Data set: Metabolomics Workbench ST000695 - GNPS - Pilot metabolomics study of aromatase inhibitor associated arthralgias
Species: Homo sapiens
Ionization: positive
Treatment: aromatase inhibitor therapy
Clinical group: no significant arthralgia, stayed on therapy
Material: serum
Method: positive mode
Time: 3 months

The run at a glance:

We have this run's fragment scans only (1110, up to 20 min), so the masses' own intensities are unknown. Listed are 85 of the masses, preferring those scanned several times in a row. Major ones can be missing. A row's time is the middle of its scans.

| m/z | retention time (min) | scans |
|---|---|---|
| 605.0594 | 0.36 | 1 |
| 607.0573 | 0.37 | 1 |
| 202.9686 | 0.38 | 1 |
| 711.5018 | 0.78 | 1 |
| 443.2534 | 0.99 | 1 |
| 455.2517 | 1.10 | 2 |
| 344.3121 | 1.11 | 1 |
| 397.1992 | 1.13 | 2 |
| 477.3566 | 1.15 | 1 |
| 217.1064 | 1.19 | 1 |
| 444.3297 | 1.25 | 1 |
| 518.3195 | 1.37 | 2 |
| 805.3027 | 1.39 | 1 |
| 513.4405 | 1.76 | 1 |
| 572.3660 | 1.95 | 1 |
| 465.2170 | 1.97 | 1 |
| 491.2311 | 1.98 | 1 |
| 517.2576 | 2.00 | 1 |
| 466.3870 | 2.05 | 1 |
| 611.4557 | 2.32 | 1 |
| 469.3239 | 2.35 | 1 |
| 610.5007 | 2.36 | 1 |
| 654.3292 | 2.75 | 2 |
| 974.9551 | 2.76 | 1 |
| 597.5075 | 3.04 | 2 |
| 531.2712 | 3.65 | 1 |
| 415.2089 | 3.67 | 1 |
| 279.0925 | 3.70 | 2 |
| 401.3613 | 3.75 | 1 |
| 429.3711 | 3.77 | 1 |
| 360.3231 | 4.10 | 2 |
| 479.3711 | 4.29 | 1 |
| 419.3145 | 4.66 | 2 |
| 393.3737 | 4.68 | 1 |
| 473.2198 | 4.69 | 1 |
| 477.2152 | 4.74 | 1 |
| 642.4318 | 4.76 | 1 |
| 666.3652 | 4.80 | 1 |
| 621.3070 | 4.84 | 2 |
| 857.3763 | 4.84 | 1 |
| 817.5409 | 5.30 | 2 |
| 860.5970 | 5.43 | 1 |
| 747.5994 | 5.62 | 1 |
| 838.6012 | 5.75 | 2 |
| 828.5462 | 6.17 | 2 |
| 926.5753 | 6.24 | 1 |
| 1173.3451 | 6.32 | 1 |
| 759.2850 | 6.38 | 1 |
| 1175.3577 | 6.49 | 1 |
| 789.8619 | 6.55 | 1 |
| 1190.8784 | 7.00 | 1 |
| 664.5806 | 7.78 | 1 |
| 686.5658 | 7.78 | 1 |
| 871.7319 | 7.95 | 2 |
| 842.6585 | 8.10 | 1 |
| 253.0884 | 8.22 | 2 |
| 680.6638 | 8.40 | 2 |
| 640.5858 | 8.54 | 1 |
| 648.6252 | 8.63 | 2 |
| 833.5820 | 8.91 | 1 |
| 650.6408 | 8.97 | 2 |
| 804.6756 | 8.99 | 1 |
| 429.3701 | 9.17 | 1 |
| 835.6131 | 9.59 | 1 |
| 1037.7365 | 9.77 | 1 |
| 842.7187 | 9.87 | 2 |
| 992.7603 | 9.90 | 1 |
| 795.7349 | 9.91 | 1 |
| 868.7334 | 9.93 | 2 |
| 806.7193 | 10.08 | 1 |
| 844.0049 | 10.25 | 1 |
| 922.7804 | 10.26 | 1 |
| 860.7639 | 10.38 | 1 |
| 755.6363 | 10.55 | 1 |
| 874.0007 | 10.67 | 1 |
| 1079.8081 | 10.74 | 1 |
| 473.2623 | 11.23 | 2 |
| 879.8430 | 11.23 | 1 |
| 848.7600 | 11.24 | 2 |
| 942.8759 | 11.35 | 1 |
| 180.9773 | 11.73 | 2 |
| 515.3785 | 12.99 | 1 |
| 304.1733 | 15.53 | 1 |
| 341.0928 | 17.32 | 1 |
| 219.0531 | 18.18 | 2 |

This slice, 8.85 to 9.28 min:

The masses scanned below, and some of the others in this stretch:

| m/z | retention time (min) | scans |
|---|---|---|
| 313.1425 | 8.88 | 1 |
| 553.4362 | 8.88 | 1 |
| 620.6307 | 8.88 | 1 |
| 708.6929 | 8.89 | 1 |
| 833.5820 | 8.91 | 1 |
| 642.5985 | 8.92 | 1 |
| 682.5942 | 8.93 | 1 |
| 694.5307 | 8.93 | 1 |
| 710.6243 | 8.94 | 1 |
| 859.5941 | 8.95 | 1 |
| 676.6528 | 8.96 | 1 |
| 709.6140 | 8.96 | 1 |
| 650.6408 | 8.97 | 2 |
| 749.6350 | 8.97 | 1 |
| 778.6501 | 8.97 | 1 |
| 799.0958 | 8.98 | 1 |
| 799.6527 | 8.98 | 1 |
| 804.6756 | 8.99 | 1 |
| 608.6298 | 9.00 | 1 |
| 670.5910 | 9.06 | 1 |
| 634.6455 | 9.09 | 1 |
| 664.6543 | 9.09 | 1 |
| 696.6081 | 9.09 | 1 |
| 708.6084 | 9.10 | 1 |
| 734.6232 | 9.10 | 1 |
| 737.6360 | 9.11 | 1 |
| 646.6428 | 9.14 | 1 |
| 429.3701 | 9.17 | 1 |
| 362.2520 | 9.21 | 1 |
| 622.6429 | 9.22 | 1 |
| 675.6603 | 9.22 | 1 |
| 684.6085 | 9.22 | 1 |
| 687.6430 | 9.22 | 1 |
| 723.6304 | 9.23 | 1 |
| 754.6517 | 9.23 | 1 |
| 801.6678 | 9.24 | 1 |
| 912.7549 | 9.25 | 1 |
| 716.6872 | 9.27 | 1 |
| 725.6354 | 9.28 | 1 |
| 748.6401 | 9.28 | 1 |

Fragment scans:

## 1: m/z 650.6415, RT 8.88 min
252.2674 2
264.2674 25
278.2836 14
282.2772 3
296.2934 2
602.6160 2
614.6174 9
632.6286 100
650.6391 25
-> Tentative composition C42H84NO3+. The call may need more than this one scan.

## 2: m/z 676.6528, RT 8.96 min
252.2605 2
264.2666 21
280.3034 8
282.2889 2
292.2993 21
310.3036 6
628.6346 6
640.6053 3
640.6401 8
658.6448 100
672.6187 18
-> Ion formula C44H86NO3+; adduct and structure open. This scan alone may not settle the call.

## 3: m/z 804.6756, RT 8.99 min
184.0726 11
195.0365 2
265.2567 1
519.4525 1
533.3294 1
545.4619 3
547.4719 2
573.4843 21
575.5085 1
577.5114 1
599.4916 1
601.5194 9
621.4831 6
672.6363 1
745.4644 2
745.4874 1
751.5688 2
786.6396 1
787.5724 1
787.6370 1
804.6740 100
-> [M+H]+ of PC O-38:0, C46H94NO7P (rule-based lipid annotation). Only the total of carbons and double bonds is known.
Assigned peaks: 184.0726: C5H15NO4P+; 621.4831: C34H70O7P+

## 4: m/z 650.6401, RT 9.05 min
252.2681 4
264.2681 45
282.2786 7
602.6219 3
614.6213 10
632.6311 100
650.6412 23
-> Fragments are those of a ceramide. Mass fits Cer 18:1;O2/24:0, C42H83NO3, as [M+H]+. Double-bond positions are not determined.
Assigned peaks: 264.2681: C18H34N+; 282.2786: C18H36NO+; 614.6213: C42H80NO+; 632.6311: C42H82NO2+; 650.6412: precursor

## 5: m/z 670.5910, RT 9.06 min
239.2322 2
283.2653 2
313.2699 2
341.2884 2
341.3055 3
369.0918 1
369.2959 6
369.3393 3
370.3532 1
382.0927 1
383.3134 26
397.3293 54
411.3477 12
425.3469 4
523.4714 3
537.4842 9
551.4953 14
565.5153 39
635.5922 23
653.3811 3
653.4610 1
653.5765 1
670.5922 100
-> Formula only (level 4): ion C40H80NO6+; adduct uncertain.
Assigned peaks: 341.3055: C21H41O3+; 369.3393: C23H45O3+; 383.3134: C23H43O4+; 397.3293: C24H45O4+; 411.3477: C25H47O4+; 523.4714: C33H63O4+; 670.5922: precursor

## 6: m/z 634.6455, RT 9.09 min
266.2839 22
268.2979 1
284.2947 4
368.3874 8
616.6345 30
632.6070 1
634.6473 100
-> Ion formula C42H84NO2+; adduct and structure open.
Assigned peaks: 266.2839: C18H36N+; 284.2947: C18H38NO+; 368.3874: C24H50NO+; 634.6473: precursor

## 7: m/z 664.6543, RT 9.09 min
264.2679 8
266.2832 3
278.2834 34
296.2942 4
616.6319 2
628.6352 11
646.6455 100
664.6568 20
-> Neutral losses: H2O to 646.6455, 2 H2O to 628.6352.

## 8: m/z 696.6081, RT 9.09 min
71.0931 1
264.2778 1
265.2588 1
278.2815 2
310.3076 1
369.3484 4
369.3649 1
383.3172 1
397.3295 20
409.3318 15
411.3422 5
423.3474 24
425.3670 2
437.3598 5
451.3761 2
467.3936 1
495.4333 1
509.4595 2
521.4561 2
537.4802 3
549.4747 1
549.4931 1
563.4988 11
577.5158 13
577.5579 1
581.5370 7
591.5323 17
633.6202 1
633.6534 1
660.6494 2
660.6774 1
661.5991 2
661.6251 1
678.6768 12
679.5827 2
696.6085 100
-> Precursor ion composition C42H82NO6+; no structure assigned.
Assigned peaks: 383.3172: C23H43O4+; 397.3295: C24H45O4+; 409.3318: C25H45O4+; 423.3474: C26H47O4+; 451.3761: C28H51O4+; 509.4595: C32H61O4+; 521.4561: C33H61O4+; 577.5158: C37H69O4+; 591.5323: C38H71O4+; 696.6085: precursor

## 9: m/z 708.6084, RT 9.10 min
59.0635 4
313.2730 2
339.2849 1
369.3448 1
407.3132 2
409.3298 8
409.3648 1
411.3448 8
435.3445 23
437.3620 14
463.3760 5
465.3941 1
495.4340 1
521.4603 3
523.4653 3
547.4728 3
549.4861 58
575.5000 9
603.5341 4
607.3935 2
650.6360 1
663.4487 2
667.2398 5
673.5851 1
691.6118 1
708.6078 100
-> Lipid: TG 40:2 (C43H78O6, [M+NH4]+). Only the total of carbons and double bonds is known.
Assigned peaks: 407.3132: C25H43O4+; 409.3298: C25H45O4+; 411.3448: C25H47O4+; 435.3445: C27H47O4+; 437.3620: C27H49O4+; 463.3760: C29H51O4+; 521.4603: C33H61O4+; 547.4728: C35H63O4+; 549.4861: C35H65O4+; 575.5000: C37H67O4+; 603.5341: C39H71O4+; 708.6078: precursor

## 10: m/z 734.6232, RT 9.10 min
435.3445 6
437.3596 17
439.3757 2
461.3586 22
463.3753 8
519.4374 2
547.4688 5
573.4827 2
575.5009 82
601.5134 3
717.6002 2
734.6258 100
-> [M+NH4]+ of TG 42:3, C45H80O6 (rule-based lipid annotation).
Assigned peaks: 435.3445: C27H47O4+; 547.4688: C35H63O4+; 575.5009: C37H67O4+; 734.6258: precursor

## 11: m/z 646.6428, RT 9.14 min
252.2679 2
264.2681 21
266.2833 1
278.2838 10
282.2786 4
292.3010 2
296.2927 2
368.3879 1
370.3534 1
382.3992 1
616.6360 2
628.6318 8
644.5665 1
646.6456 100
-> Ion formula C43H84NO2+; adduct and structure open. Likely class: Sphingolipids.
Assigned peaks: 252.2679: C17H34N+; 264.2681: C18H34N+; 266.2833: C18H36N+; 278.2838: C19H36N+; 282.2786: C18H36NO+; 292.3010: C20H38N+; 616.6360: C42H82NO+; 646.6456: precursor

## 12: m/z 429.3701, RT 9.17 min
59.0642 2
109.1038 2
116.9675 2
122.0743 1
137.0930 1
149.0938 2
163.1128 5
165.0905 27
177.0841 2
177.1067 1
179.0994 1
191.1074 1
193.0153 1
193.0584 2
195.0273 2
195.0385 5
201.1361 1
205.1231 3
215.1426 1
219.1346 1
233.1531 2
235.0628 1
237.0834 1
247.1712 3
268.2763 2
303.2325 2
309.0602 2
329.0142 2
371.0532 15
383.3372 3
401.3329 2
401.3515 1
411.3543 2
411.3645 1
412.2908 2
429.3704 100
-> C29H49O2+; most likely C29H48O2 as [M+H]+. No structure assigned. Likely class: Prenol lipids.
Candidates for C29H48O2 [M+H]+, with the chance of each: Cc1c(C)c2c(c(C)c1O)CCC(C)(C=CCC(C)CCCC(C)CCCC(C)C)O2 0.25; C=C(C)C(CCC(C)CCCC(C)C)CCC1(C)CCc2c(C)c(O)c(C)c(C)c2O1 0.03; something else 0.72
Assigned peaks: 163.1128: C11H15O+; 165.0905: C10H13O2+; 191.1074: C12H15O2+; 205.1231: C13H17O2+; 233.1531: C15H21O2+; 247.1712: C16H23O2+; 303.2325: C20H31O2+; 429.3704: precursor

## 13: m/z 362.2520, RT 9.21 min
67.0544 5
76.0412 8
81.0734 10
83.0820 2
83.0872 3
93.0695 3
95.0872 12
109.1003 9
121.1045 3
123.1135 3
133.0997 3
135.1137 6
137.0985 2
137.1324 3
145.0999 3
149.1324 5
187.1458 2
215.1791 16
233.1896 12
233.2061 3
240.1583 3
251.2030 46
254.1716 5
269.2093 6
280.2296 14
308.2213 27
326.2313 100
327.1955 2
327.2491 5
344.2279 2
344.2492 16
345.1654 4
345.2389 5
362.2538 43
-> Tentative composition C18H36NO6+. The call may need more than this one scan.
Candidates for C18H35NO6 [M+H]+, with the chance of each: O=C(O)CNC(=O)CCCCCCCC(O)C(O)CCCCCCO (in silico) 0.10; something else 0.90
Assigned peaks: 67.0544: C5H7+; 109.1003: C8H13+; 149.1324: C11H17+; 215.1791: C16H23+; 233.1896: C16H25O+; 308.2213: C18H30NO3+; 326.2313: C18H32NO4+; 362.2538: precursor

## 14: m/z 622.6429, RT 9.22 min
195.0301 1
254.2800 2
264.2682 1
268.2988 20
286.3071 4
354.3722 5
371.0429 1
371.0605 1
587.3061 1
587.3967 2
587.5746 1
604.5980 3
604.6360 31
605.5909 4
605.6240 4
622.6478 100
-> C41H84NO2+; most likely C41H83NO2 as [M+H]+. No structure assigned.
Candidates for C41H83NO2 [M+H]+, with the chance of each: CCCCCCCCCCCCCCCCCCCCCCC(=O)NC(C)C(O)CCCCCCCCCCCCCCC (in silico) 0.08; CCCCCCCCCCCCCCCCCCCCCCC(=O)NC(CO)CCCCCCCCCCCCCCCC (in silico) 0.05; something else 0.87
Assigned peaks: 268.2988: C18H38N+; 354.3722: C23H48NO+; 604.6360: C41H82NO+; 605.6240: C41H81O2+; 622.6478: precursor

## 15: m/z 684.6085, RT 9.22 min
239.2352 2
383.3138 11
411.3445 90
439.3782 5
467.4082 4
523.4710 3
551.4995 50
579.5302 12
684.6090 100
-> Level 3: TG 38:0 | C41H78O6 | [M+NH4]+. Only the total of carbons and double bonds is known.
Assigned peaks: 383.3138: C23H43O4+; 411.3445: C25H47O4+; 439.3782: C27H51O4+; 684.6090: precursor

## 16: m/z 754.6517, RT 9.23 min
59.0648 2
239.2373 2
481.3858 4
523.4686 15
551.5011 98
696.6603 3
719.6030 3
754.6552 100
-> Tentative formulas, best first: C45H88NO7+, score 0.67. If C45H88NO7+: assigned product ions: 551.5011 C35H67O4+, 481.3858 C29H53O5+.

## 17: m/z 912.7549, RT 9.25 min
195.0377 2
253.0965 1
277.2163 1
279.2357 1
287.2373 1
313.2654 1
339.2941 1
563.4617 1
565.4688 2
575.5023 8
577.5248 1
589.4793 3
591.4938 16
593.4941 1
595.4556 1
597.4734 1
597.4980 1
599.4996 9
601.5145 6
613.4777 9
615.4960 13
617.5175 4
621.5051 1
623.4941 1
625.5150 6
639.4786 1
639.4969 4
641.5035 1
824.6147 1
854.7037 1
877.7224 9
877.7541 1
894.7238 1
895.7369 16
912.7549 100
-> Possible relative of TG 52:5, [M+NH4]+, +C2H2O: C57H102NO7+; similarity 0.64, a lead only. Neutral losses: NH3 to 895.7369, H2O + NH3 to 877.7224.

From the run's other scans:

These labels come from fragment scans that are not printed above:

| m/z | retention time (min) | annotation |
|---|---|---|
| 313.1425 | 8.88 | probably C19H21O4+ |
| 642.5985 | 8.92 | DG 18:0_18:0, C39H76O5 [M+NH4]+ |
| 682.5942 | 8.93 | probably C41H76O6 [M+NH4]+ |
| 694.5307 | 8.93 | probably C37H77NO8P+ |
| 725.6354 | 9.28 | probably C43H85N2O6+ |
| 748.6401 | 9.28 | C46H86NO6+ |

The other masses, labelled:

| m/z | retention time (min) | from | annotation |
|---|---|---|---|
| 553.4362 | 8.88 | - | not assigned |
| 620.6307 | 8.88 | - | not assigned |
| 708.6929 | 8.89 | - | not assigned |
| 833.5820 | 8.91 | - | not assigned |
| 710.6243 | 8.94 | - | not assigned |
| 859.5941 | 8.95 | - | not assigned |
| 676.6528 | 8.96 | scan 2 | probably C44H86NO3+ |
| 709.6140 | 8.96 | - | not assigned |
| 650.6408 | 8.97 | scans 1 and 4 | Cer 18:1;O2/24:0, C42H83NO3 [M+H]+ |
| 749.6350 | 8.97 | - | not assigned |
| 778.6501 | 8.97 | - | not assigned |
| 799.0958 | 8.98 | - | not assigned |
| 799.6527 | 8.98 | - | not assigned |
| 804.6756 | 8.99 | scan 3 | PC O-38:0, C46H94NO7P [M+H]+ |
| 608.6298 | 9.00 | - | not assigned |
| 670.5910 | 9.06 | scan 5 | C40H80NO6+ |
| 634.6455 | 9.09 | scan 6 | C42H84NO2+ |
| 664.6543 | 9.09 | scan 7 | not assigned |
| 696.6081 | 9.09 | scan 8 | C42H82NO6+ |
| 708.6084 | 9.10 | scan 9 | TG 40:2, C43H78O6 [M+NH4]+ |
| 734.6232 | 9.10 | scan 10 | TG 42:3, C45H80O6 [M+NH4]+ |
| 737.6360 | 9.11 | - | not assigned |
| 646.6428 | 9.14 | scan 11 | C43H84NO2+ |
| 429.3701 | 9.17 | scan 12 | probably C29H48O2 [M+H]+ |
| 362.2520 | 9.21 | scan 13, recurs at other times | tentatively C18H36NO6+ (perhaps background, or a peak's tail) |
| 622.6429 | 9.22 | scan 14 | probably C41H83NO2 [M+H]+ |
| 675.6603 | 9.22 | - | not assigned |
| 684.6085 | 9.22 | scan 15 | TG 38:0, C41H78O6 [M+NH4]+ |
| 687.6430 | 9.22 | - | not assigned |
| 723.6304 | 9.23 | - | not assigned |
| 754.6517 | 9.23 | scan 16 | not assigned |
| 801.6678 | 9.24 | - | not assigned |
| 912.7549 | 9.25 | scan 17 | not assigned |
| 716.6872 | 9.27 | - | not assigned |